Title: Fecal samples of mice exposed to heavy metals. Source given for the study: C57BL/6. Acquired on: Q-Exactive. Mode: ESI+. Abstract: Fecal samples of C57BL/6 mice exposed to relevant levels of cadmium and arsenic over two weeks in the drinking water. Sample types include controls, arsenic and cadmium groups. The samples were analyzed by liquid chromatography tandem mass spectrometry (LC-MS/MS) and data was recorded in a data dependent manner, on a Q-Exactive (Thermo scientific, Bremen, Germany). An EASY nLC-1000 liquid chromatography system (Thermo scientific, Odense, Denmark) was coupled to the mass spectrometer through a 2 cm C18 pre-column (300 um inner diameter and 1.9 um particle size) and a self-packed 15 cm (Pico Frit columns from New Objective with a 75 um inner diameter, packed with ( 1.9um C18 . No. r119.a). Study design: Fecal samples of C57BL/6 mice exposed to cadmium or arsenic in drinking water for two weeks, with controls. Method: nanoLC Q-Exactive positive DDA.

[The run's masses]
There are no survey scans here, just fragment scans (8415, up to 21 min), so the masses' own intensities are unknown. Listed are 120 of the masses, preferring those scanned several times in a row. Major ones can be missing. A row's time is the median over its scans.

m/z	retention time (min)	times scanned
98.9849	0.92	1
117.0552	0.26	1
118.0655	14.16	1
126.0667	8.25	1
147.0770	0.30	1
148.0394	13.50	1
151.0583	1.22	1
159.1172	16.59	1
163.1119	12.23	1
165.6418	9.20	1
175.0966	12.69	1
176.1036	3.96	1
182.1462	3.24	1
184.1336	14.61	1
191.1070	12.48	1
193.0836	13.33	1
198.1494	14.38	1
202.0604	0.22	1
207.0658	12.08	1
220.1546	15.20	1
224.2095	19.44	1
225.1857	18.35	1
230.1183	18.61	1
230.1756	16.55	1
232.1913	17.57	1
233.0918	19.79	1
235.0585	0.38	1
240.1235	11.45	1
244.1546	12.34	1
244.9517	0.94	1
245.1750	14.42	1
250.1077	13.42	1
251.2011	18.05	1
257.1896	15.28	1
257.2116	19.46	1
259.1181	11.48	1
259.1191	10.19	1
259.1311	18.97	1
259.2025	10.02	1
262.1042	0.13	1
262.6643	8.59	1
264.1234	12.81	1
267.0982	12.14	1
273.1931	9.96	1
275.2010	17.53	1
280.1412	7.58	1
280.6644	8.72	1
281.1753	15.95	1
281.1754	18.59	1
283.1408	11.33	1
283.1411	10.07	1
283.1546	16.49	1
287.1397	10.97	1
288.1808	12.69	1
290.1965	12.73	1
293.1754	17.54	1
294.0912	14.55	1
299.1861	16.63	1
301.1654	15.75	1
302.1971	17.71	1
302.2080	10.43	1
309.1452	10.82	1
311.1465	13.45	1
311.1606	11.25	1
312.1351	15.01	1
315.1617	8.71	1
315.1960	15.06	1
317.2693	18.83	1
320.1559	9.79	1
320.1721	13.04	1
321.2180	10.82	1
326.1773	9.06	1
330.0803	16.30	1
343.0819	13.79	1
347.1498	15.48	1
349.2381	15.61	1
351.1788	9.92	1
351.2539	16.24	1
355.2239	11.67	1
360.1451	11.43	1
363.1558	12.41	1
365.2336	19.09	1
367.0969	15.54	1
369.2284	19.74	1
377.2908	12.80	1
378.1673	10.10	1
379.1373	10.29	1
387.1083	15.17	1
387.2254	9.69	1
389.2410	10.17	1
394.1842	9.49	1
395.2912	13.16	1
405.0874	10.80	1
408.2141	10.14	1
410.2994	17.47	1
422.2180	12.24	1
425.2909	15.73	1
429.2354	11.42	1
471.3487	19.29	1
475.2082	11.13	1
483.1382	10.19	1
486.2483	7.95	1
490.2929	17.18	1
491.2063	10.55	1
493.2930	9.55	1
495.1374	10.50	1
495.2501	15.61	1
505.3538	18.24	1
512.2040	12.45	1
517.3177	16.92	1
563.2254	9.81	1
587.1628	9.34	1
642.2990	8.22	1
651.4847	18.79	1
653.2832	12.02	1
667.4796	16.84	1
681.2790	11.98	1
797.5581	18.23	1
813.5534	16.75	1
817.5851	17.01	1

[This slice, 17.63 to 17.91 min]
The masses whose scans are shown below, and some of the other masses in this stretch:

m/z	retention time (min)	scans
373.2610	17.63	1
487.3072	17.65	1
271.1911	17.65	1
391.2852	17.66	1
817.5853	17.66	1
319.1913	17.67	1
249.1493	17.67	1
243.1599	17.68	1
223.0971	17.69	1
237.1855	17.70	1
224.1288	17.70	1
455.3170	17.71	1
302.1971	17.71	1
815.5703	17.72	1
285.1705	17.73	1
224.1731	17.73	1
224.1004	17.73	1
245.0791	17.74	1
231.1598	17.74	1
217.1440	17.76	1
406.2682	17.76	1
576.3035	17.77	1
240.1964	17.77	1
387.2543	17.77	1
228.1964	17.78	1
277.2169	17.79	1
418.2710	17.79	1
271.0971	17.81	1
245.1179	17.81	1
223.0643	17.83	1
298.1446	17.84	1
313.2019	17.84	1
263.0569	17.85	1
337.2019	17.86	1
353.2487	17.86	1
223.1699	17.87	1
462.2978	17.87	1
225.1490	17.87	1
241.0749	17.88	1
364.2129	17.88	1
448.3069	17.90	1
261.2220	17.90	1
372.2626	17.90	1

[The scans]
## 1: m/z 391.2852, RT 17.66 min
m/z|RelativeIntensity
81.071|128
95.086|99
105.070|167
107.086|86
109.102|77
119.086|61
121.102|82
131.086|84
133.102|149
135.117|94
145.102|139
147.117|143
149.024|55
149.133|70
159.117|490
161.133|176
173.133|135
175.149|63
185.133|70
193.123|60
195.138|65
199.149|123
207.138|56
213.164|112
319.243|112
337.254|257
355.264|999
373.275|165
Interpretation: Ion C24H39O4+, likely [M+H]+ of C24H38O4; structure open. Estimated probability 0.81.
Annotated peaks:
- 81.071 C6H9+
- 95.086 C7H11+
- 105.070 C8H9+
- 107.086 C8H11+
- 109.102 C8H13+
- 119.086 C9H11+
- 121.102 C9H13+
- 131.086 C10H11+
- 133.102 C10H13+
- 135.117 C10H15+
- 145.102 C11H13+
- 147.117 C11H15+
- 149.024 C8H5O3+
- 149.133 C11H17+
- 159.117 C12H15+
- 161.133 C12H17+
- 173.133 C13H17+
- 175.149 C13H19+
- 185.133 C14H17+
- 193.123 C12H17O2+
- 195.138 C12H19O2+
- 199.149 C15H19+
- 207.138 C13H19O2+
- 213.164 C16H21+
- 319.243 C24H31+
- 337.254 C24H33O+
- 355.264 C24H35O2+
- 373.275 C24H37O3+
Candidates for C24H38O4 [M+H]+, with the chance of each:
- CC(CCC(=O)O)C1CCC2C3CC(=O)C4CC(O)CCC4(C)C3CCC12C 0.09
- 3beta,7beta-Dihydroxychol-5-en-24-oic Acid, CC(CCC(=O)O)C1CCC2C3C(O)C=C4CC(O)CCC4(C)C3CCC12C 0.05
- not listed 0.86

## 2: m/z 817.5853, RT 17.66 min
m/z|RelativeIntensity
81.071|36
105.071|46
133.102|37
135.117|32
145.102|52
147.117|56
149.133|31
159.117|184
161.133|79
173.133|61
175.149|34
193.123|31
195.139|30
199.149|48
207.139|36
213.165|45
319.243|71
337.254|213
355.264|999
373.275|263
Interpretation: Ion formula C48H81O10+; adduct and structure open. Estimated probability 1.00.
Annotated peaks:
- 105.071 C8H9+
- 145.102 C11H13+
- 147.117 C11H15+
- 159.117 C12H15+
- 161.133 C12H17+
- 173.133 C13H17+
- 199.149 C15H19+
- 213.165 C16H21+
- 319.243 C24H31+
- 337.254 C24H33O+
- 355.264 C24H35O2+
- 373.275 C24H37O3+

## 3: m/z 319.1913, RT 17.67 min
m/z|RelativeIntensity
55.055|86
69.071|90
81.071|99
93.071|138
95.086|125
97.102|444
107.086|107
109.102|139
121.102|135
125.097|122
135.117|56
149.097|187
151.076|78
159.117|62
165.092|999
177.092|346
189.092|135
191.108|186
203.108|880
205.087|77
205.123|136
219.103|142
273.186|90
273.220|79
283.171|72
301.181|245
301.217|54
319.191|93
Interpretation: Ion formula C19H27O4+; adduct and structure open. Estimated probability 1.00.
Annotated peaks:
- 55.055 C4H7+
- 69.071 C5H9+
- 81.071 C6H9+
- 93.071 C7H9+
- 95.086 C7H11+
- 97.102 C7H13+
- 107.086 C8H11+
- 109.102 C8H13+
- 121.102 C9H13+
- 125.097 C8H13O+
- 135.117 C10H15+
- 149.097 C10H13O+
- 151.076 C9H11O2+
- 159.117 C12H15+
- 165.092 C10H13O2+
- 177.092 C11H13O2+
- 189.092 C12H13O2+
- 191.108 C12H15O2+
- 203.108 C13H15O2+
- 205.087 C12H13O3+
- 205.123 C13H17O2+
- 219.103 C13H15O3+
- 273.186 C18H25O2+
- 283.171 C19H23O2+
- 301.181 C19H25O3+
- 319.191 C19H27O4+ (precursor)

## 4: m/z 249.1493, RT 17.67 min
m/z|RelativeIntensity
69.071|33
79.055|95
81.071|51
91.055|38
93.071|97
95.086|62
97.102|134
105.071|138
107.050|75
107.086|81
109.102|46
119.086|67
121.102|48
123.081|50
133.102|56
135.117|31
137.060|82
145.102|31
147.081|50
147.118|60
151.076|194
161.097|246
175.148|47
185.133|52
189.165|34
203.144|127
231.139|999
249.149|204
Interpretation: Ion formula C15H21O3+; adduct and structure open. Estimated probability 1.00.
Annotated peaks:
- 79.055 C6H7+
- 81.071 C6H9+
- 93.071 C7H9+
- 95.086 C7H11+
- 97.102 C7H13+
- 105.071 C8H9+
- 107.050 C7H7O+
- 107.086 C8H11+
- 109.102 C8H13+
- 119.086 C9H11+
- 121.102 C9H13+
- 123.081 C8H11O+
- 133.102 C10H13+
- 137.060 C8H9O2+
- 147.081 C10H11O+
- 147.118 C11H15+
- 151.076 C9H11O2+
- 161.097 C11H13O+
- 175.148 C13H19+
- 185.133 C14H17+
- 203.144 C14H19O+
- 231.139 C15H19O2+
- 249.149 C15H21O3+ (precursor)

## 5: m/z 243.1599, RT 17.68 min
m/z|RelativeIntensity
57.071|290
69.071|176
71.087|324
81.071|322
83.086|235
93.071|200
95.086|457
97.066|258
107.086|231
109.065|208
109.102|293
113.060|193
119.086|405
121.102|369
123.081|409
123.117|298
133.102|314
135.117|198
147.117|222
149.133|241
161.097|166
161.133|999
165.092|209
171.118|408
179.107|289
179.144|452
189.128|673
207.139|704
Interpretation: Ion C13H23O4+, likely [M+H]+ of C13H22O4; structure open. Estimated probability 0.93.
Annotated peaks:
- 57.071 C4H9+
- 69.071 C5H9+
- 71.087 C5H11+
- 81.071 C6H9+
- 83.086 C6H11+
- 93.071 C7H9+
- 95.086 C7H11+
- 97.066 C6H9O+
- 107.086 C8H11+
- 109.065 C7H9O+
- 109.102 C8H13+
- 113.060 C6H9O2+
- 119.086 C9H11+
- 121.102 C9H13+
- 123.081 C8H11O+
- 123.117 C9H15+
- 133.102 C10H13+
- 135.117 C10H15+
- 147.117 C11H15+
- 149.133 C11H17+
- 161.097 C11H13O+
- 161.133 C12H17+
- 165.092 C10H13O2+
- 171.118 C13H15+
- 179.107 C11H15O2+
- 179.144 C12H19O+
- 189.128 C13H17O+
- 207.139 C13H19O2+

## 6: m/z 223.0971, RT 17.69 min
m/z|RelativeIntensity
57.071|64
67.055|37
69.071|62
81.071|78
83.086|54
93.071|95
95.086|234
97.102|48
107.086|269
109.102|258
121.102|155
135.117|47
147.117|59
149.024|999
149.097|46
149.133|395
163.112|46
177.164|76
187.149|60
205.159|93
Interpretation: Ion C12H15O4+, likely [M+H]+ of C12H14O4; structure open. Estimated probability 0.99.
Annotated peaks:
- 57.071 C4H9+
- 69.071 C5H9+
- 81.071 C6H9+
- 83.086 C6H11+
- 93.071 C7H9+
- 95.086 C7H11+
- 107.086 C8H11+
- 109.102 C8H13+
- 121.102 C9H13+
- 135.117 C10H15+
- 149.024 C8H5O3+
- 149.097 C10H13O+

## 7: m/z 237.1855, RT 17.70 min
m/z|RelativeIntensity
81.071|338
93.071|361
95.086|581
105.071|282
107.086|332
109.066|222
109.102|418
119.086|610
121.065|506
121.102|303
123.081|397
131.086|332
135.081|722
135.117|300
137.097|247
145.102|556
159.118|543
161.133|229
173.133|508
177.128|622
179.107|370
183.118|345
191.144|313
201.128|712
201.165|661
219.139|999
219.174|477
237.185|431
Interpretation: Ion C15H25O2+, likely [M+H]+ of C15H24O2; structure open. Estimated probability 0.75.
Annotated peaks:
- 81.071 C6H9+
- 93.071 C7H9+
- 95.086 C7H11+
- 105.071 C8H9+
- 107.086 C8H11+
- 109.066 C7H9O+
- 109.102 C8H13+
- 119.086 C9H11+
- 121.065 C8H9O+
- 121.102 C9H13+
- 123.081 C8H11O+
- 135.081 C9H11O+
- 135.117 C10H15+
- 137.097 C9H13O+
- 159.118 C12H15+
- 161.133 C12H17+
- 173.133 C13H17+
- 177.128 C12H17O+
- 179.107 C11H15O2+
- 191.144 C13H19O+
- 201.165 C15H21+
- 237.185 C15H25O2+ (precursor)

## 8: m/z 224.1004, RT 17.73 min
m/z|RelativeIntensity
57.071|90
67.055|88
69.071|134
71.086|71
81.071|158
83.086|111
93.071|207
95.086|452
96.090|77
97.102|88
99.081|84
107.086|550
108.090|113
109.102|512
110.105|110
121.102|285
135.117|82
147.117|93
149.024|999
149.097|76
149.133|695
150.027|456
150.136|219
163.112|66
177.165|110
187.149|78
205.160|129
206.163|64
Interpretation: Ion C12H15O4+, likely [M+H]+ of C12H14O4; structure open. The selected precursor is its M+1 isotope peak. Estimated probability 0.92.

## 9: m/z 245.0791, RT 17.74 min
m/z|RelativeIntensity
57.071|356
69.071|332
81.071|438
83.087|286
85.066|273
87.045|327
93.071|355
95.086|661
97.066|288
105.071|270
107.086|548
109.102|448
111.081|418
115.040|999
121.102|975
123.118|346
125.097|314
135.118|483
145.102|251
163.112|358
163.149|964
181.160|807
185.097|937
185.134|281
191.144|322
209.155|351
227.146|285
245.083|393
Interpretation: Elutes with scan 6, and the two masses fit one molecule, C12H14O4, as [M+H]+ there and [M+Na]+ here. Going by this scan only: By mass alone: 145.102 C11H13+, 125.097 C8H13O+, 121.102 C9H13+, 115.040 C5H7O3+, 111.081 C7H11O+, 109.102 C8H13+, 107.086 C8H11+, 105.071 C8H9+, 97.066 C6H9O+, 95.086 C7H11+, 93.071 C7H9+, 87.045 C4H7O2+, 85.066 C5H9O+, 83.087 C6H11+, 81.071 C6H9+, 69.071 C5H9+. Formula: undetermined. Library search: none.

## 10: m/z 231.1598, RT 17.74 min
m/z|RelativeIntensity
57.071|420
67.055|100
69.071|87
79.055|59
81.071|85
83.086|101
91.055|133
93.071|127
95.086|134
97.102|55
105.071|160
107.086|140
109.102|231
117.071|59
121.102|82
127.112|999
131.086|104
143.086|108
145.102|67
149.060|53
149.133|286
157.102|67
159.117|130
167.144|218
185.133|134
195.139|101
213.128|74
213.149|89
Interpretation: Ion C12H23O4+, likely [M+H]+ of C12H22O4; structure open. Estimated probability 0.97.
Annotated peaks:
- 57.071 C4H9+
- 67.055 C5H7+
- 69.071 C5H9+
- 79.055 C6H7+
- 81.071 C6H9+
- 83.086 C6H11+
- 91.055 C7H7+
- 93.071 C7H9+
- 95.086 C7H11+
- 97.102 C7H13+
- 105.071 C8H9+
- 107.086 C8H11+
- 109.102 C8H13+
- 117.071 C9H9+
- 121.102 C9H13+
- 127.112 C8H15O+
- 131.086 C10H11+
- 143.086 C11H11+
- 145.102 C11H13+
- 149.133 C11H17+
- 159.117 C12H15+
- 167.144 C11H19O+
- 195.139 C12H19O2+
- 213.149 C12H21O3+
Candidates for C12H22O4 [M+H]+, with the chance of each:
- CCCCCCCC(=O)CC(O)CC(=O)O (in silico) 0.19
- not listed 0.81

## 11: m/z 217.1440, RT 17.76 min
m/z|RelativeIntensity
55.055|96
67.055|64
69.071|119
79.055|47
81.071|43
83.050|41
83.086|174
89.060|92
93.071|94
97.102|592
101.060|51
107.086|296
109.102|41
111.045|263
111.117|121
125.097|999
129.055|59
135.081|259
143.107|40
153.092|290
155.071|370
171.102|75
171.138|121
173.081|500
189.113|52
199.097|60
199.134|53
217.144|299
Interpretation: [M+H]+ of C11H20O4; a weak lead is 10-Methoxy-10-oxodecanoic acid, COC(=O)CCCCCCCCC(=O)O or something close to it. Estimated probability 0.51.
Annotated peaks:
- 55.055 C4H7+
- 67.055 C5H7+
- 69.071 C5H9+
- 79.055 C6H7+
- 81.071 C6H9+
- 83.050 C5H7O+
- 83.086 C6H11+
- 89.060 C4H9O2+
- 93.071 C7H9+
- 97.102 C7H13+
- 101.060 C5H9O2+
- 107.086 C8H11+
- 109.102 C8H13+
- 111.045 C6H7O2+
- 111.117 C8H15+
- 125.097 C8H13O+
- 129.055 C6H9O3+
- 135.081 C9H11O+
- 143.107 C8H15O2+
- 153.092 C9H13O2+
- 155.071 C8H11O3+
- 171.102 C9H15O3+
- 171.138 C10H19O2+
- 173.081 C8H13O4+
- 189.113 C9H17O4+
- 199.134 C11H19O3+
- 217.144 C11H21O4+ (precursor)

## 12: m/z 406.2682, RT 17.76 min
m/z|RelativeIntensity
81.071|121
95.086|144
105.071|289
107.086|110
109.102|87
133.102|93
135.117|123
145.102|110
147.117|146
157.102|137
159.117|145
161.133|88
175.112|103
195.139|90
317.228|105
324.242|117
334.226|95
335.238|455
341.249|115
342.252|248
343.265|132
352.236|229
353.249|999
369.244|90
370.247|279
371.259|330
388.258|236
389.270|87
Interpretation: Best ion formula, uncertain: C24H37O5+. The selected precursor is its M+1 isotope peak.

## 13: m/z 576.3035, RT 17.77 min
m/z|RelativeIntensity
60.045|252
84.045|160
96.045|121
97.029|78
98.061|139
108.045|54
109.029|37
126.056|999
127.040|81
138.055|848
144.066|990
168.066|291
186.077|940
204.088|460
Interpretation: Best ion formula, uncertain: C27H46NO12+. Estimated probability 0.75.
Annotated peaks:
- 60.045 C2H6NO+
- 84.045 C4H6NO+
- 96.045 C5H6NO+
- 97.029 C5H5O2+
- 98.061 C5H8NO+
- 108.045 C6H6NO+
- 126.056 C6H8NO2+
- 127.040 C6H7O3+
- 138.055 C7H8NO2+
- 144.066 C6H10NO3+
- 168.066 C8H10NO3+
- 186.077 C8H12NO4+
- 204.088 C8H14NO5+

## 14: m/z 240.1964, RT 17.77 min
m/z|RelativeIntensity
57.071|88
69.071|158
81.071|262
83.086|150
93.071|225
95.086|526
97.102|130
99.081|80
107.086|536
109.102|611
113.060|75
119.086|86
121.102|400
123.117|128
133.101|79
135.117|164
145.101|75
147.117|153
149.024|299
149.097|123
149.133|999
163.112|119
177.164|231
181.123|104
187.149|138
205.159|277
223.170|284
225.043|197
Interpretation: Ion formula C14H26NO2+; adduct and structure open. Estimated probability 1.00.
Annotated peaks:
- 57.071 C4H9+
- 69.071 C5H9+
- 81.071 C6H9+
- 83.086 C6H11+
- 93.071 C7H9+
- 95.086 C7H11+
- 97.102 C7H13+
- 99.081 C6H11O+
- 107.086 C8H11+
- 109.102 C8H13+
- 113.060 C6H9O2+
- 119.086 C9H11+
- 121.102 C9H13+
- 123.117 C9H15+
- 135.117 C10H15+
- 145.101 C11H13+
- 147.117 C11H15+
- 149.133 C11H17+
- 163.112 C11H15O+
- 177.164 C13H21+
- 181.123 C11H17O2+
- 187.149 C14H19+
- 205.159 C14H21O+
- 223.170 C14H23O2+

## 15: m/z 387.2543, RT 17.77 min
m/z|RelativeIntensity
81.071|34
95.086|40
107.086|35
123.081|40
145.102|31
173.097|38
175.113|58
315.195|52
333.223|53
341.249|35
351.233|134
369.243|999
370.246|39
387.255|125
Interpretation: Level 3: related to the [M+H-H2O]+ ion of 12-Ketolithocholic acid, CC(CCC(=O)O)C1CCC2C3CCC4CC(O)CCC4(C)C3CC(=O)C12C, with +O -H2 (+13.9793 Da). Ion formula C24H35O4+. Treat the relationship as a lead only.
Annotated peaks:
- 81.071 C6H9+
- 95.086 C7H11+
- 107.086 C8H11+
- 123.081 C8H11O+
- 145.102 C11H13+
- 173.097 C12H13O+
- 175.113 C12H15O+
- 333.223 C24H29O+
- 341.249 C23H33O2+
- 351.233 C24H31O2+
- 369.243 C24H33O3+
- 387.255 C24H35O4+ (precursor)

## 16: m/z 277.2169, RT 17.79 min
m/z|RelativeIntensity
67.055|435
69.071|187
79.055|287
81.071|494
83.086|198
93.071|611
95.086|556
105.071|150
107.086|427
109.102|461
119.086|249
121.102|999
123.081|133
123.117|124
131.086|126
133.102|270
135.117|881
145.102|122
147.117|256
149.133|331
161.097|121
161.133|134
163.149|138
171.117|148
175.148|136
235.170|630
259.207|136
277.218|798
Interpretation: Ion formula C18H29O2+; adduct and structure open. Estimated probability 1.00.
Annotated peaks:
- 67.055 C5H7+
- 69.071 C5H9+
- 79.055 C6H7+
- 81.071 C6H9+
- 83.086 C6H11+
- 93.071 C7H9+
- 95.086 C7H11+
- 105.071 C8H9+
- 107.086 C8H11+
- 109.102 C8H13+
- 119.086 C9H11+
- 121.102 C9H13+
- 123.081 C8H11O+
- 123.117 C9H15+
- 131.086 C10H11+
- 133.102 C10H13+
- 135.117 C10H15+
- 145.102 C11H13+
- 147.117 C11H15+
- 149.133 C11H17+
- 161.097 C11H13O+
- 161.133 C12H17+
- 163.149 C12H19+
- 175.148 C13H19+
- 235.170 C15H23O2+
- 259.207 C18H27O+
- 277.218 C18H29O2+ (precursor)

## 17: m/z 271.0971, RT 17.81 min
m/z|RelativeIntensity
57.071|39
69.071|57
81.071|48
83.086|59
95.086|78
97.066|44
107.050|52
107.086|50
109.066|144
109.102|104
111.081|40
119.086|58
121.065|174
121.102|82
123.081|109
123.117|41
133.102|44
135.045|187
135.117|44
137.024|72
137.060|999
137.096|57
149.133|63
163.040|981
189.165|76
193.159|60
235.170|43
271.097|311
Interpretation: [M+H]+ of C16H14O4; a weak lead is sativanone, COc1ccc(C2COc3cc(O)ccc3C2=O)cc1 or something close to it. Estimated probability 0.51.
Annotated peaks:
- 69.071 C5H9+
- 81.071 C6H9+
- 97.066 C6H9O+
- 107.050 C7H7O+
- 107.086 C8H11+
- 109.066 C7H9O+
- 119.086 C9H11+
- 121.065 C8H9O+
- 123.081 C8H11O+
- 135.045 C8H7O2+
- 137.024 C7H5O3+
- 137.060 C8H9O2+
- 163.040 C9H7O3+
- 271.097 C16H15O4+ (precursor)
Candidates for C16H14O4 [M+H]+, with the chance of each:
- sativanone, COc1ccc(C2COc3cc(O)ccc3C2=O)cc1 0.22
- not listed 0.78

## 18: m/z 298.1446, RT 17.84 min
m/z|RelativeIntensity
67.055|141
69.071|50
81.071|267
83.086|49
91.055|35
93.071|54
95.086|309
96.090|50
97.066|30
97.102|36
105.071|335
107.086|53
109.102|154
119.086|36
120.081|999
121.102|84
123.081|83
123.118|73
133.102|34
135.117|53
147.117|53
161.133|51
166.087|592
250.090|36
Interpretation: Ion C18H20NO3+, likely [M+H]+ of C18H19NO3; structure open. Estimated probability 1.00.
Annotated peaks:
- 67.055 C5H7+
- 69.071 C5H9+
- 81.071 C6H9+
- 83.086 C6H11+
- 93.071 C7H9+
- 95.086 C7H11+
- 105.071 C8H9+
- 107.086 C8H11+
- 109.102 C8H13+
- 120.081 C8H10N+
- 121.102 C9H13+
- 123.081 C8H11O+
- 123.118 C9H15+
- 135.117 C10H15+
- 147.117 C11H15+
- 161.133 C12H17+
- 166.087 C9H12NO2+

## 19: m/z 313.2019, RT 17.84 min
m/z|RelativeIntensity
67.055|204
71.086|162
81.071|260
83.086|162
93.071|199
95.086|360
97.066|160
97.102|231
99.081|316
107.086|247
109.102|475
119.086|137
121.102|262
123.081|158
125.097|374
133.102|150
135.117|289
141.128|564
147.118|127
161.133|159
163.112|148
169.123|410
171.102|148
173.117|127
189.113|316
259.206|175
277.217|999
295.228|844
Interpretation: By mass alone: 161.133 C12H17+, 147.118 C11H15+, 141.128 C9H17O+, 135.117 C10H15+, 133.102 C10H13+, 125.097 C8H13O+, 123.081 C8H11O+, 121.102 C9H13+, 119.086 C9H11+, 109.102 C8H13+, 107.086 C8H11+, 99.081 C6H11O+, 97.102 C7H13+, 97.066 C6H9O+, 95.086 C7H11+, 93.071 C7H9+, 83.086 C6H11+, 81.071 C6H9+, 71.086 C5H11+, 67.055 C5H7+. Formula: undetermined. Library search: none.

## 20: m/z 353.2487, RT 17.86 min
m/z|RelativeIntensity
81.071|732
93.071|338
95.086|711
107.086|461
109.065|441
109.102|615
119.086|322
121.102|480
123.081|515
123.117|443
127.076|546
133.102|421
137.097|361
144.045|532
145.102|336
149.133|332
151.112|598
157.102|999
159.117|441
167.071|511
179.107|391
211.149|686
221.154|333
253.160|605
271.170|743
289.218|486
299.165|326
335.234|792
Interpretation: Best ion formula, uncertain: C24H33O2+. Estimated probability 0.84.
Annotated peaks:
- 81.071 C6H9+
- 93.071 C7H9+
- 95.086 C7H11+
- 107.086 C8H11+
- 109.065 C7H9O+
- 109.102 C8H13+
- 119.086 C9H11+
- 121.102 C9H13+
- 123.081 C8H11O+
- 123.117 C9H15+
- 127.076 C7H11O2+
- 133.102 C10H13+
- 137.097 C9H13O+
- 145.102 C11H13+
- 149.133 C11H17+
- 151.112 C10H15O+
- 157.102 C12H13+
- 159.117 C12H15+
- 179.107 C11H15O2+
- 211.149 C16H19+
- 221.154 C14H21O2+
- 253.160 C18H21O+
- 271.170 C18H23O2+
- 289.218 C19H29O2+

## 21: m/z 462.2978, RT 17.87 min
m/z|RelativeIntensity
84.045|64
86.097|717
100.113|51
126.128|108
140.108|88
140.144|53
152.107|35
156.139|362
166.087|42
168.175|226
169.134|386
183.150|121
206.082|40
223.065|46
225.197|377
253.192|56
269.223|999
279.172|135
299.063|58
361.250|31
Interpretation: Ion C25H40N3O5+, likely [M+H]+ of C25H39N3O5; structure open. Estimated probability 0.76.
Annotated peaks:
- 84.045 C4H6NO+
- 86.097 C5H12N+
- 100.113 C6H14N+
- 126.128 C8H16N+
- 140.108 C8H14NO+
- 140.144 C9H18N+
- 156.139 C9H18NO+
- 166.087 C9H12NO2+
- 168.175 C11H22N+
- 169.134 C9H17N2O+
- 183.150 C10H19N2O+
- 225.197 C13H25N2O+
- 253.192 C14H25N2O2+
- 269.223 C15H29N2O2+
- 279.172 C15H23N2O3+

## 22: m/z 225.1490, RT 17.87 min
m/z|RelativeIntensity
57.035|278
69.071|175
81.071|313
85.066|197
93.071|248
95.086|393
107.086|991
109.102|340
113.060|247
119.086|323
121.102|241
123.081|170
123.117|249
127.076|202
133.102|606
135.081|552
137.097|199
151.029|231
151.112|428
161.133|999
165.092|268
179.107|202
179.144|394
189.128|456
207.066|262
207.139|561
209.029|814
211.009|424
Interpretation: Ion C13H21O3+, likely [M+H]+ of C13H20O3; structure open. Estimated probability 0.76.
Annotated peaks:
- 57.035 C3H5O+
- 69.071 C5H9+
- 81.071 C6H9+
- 85.066 C5H9O+
- 93.071 C7H9+
- 95.086 C7H11+
- 107.086 C8H11+
- 109.102 C8H13+
- 113.060 C6H9O2+
- 119.086 C9H11+
- 121.102 C9H13+
- 123.081 C8H11O+
- 123.117 C9H15+
- 127.076 C7H11O2+
- 133.102 C10H13+
- 135.081 C9H11O+
- 137.097 C9H13O+
- 151.112 C10H15O+
- 161.133 C12H17+
- 165.092 C10H13O2+
- 179.107 C11H15O2+
- 179.144 C12H19O+
- 189.128 C13H17O+
- 207.139 C13H19O2+

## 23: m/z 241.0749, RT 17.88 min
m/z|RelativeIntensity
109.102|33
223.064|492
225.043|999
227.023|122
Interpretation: Reads as siloxane background ion. Estimated probability 0.95.

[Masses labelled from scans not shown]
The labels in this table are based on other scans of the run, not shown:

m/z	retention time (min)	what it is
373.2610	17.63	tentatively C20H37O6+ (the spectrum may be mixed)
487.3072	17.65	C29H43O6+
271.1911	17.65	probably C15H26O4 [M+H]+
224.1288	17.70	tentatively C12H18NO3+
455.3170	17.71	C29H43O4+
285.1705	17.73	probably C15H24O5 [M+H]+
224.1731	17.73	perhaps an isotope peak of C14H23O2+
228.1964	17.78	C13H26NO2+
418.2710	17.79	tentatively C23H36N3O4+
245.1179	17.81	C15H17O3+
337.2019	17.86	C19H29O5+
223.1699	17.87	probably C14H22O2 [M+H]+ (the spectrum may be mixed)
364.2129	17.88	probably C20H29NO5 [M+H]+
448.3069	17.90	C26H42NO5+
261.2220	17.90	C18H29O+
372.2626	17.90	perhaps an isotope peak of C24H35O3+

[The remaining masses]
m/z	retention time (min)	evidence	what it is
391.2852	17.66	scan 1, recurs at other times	probably C24H38O4 [M+H]+ (perhaps background, or a peak's tail)
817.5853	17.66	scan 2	C48H81O10+
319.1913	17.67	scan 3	C19H27O4+
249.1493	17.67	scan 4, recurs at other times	C15H21O3+ (perhaps background, or a peak's tail)
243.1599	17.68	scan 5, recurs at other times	probably C13H22O4 [M+H]+ (perhaps background, or a peak's tail)
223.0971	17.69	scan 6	probably C12H14O4 [M+H]+
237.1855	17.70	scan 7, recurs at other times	probably C15H24O2 [M+H]+ (perhaps background, or a peak's tail)
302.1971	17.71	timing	probably [M+NH4]+ of the molecule that gives 285.1705 (C15H24O5)
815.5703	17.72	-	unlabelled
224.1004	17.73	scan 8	perhaps an isotope peak of C12H15O4+
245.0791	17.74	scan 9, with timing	probably [M+Na]+ of the molecule that gives 223.0971 (C12H14O4)
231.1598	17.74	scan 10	probably C12H22O4 [M+H]+
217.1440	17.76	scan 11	tentatively 10-Methoxy-10-oxodecanoic acid or an isomer, C11H20O4 [M+H]+, usually a lab contaminant
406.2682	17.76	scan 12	perhaps an isotope peak of C24H37O5+
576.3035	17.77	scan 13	tentatively C27H46NO12+
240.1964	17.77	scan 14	C14H26NO2+
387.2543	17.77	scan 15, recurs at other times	C24H35O4+ (perhaps background, or a peak's tail)
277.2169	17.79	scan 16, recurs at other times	C18H29O2+ (perhaps background, or a peak's tail)
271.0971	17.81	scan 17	tentatively sativanone or an isomer, C16H14O4 [M+H]+
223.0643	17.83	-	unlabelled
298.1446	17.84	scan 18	probably C18H19NO3 [M+H]+
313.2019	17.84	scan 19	unlabelled
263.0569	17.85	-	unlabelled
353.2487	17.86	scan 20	tentatively C24H33O2+
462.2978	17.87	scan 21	probably C25H39N3O5 [M+H]+
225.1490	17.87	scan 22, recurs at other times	probably C13H20O3 [M+H]+ (perhaps background, or a peak's tail)
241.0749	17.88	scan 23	probably a siloxane background ion

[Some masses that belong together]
- At 17.69 min, 2 masses probably come from one molecule, C12H14O4: 223.0971 [M+H]+ and 245.0791 [M+Na]+.
- At 17.73 min, 2 masses probably come from one molecule, C15H24O5: 285.1705 [M+H]+ and 302.1971 [M+NH4]+.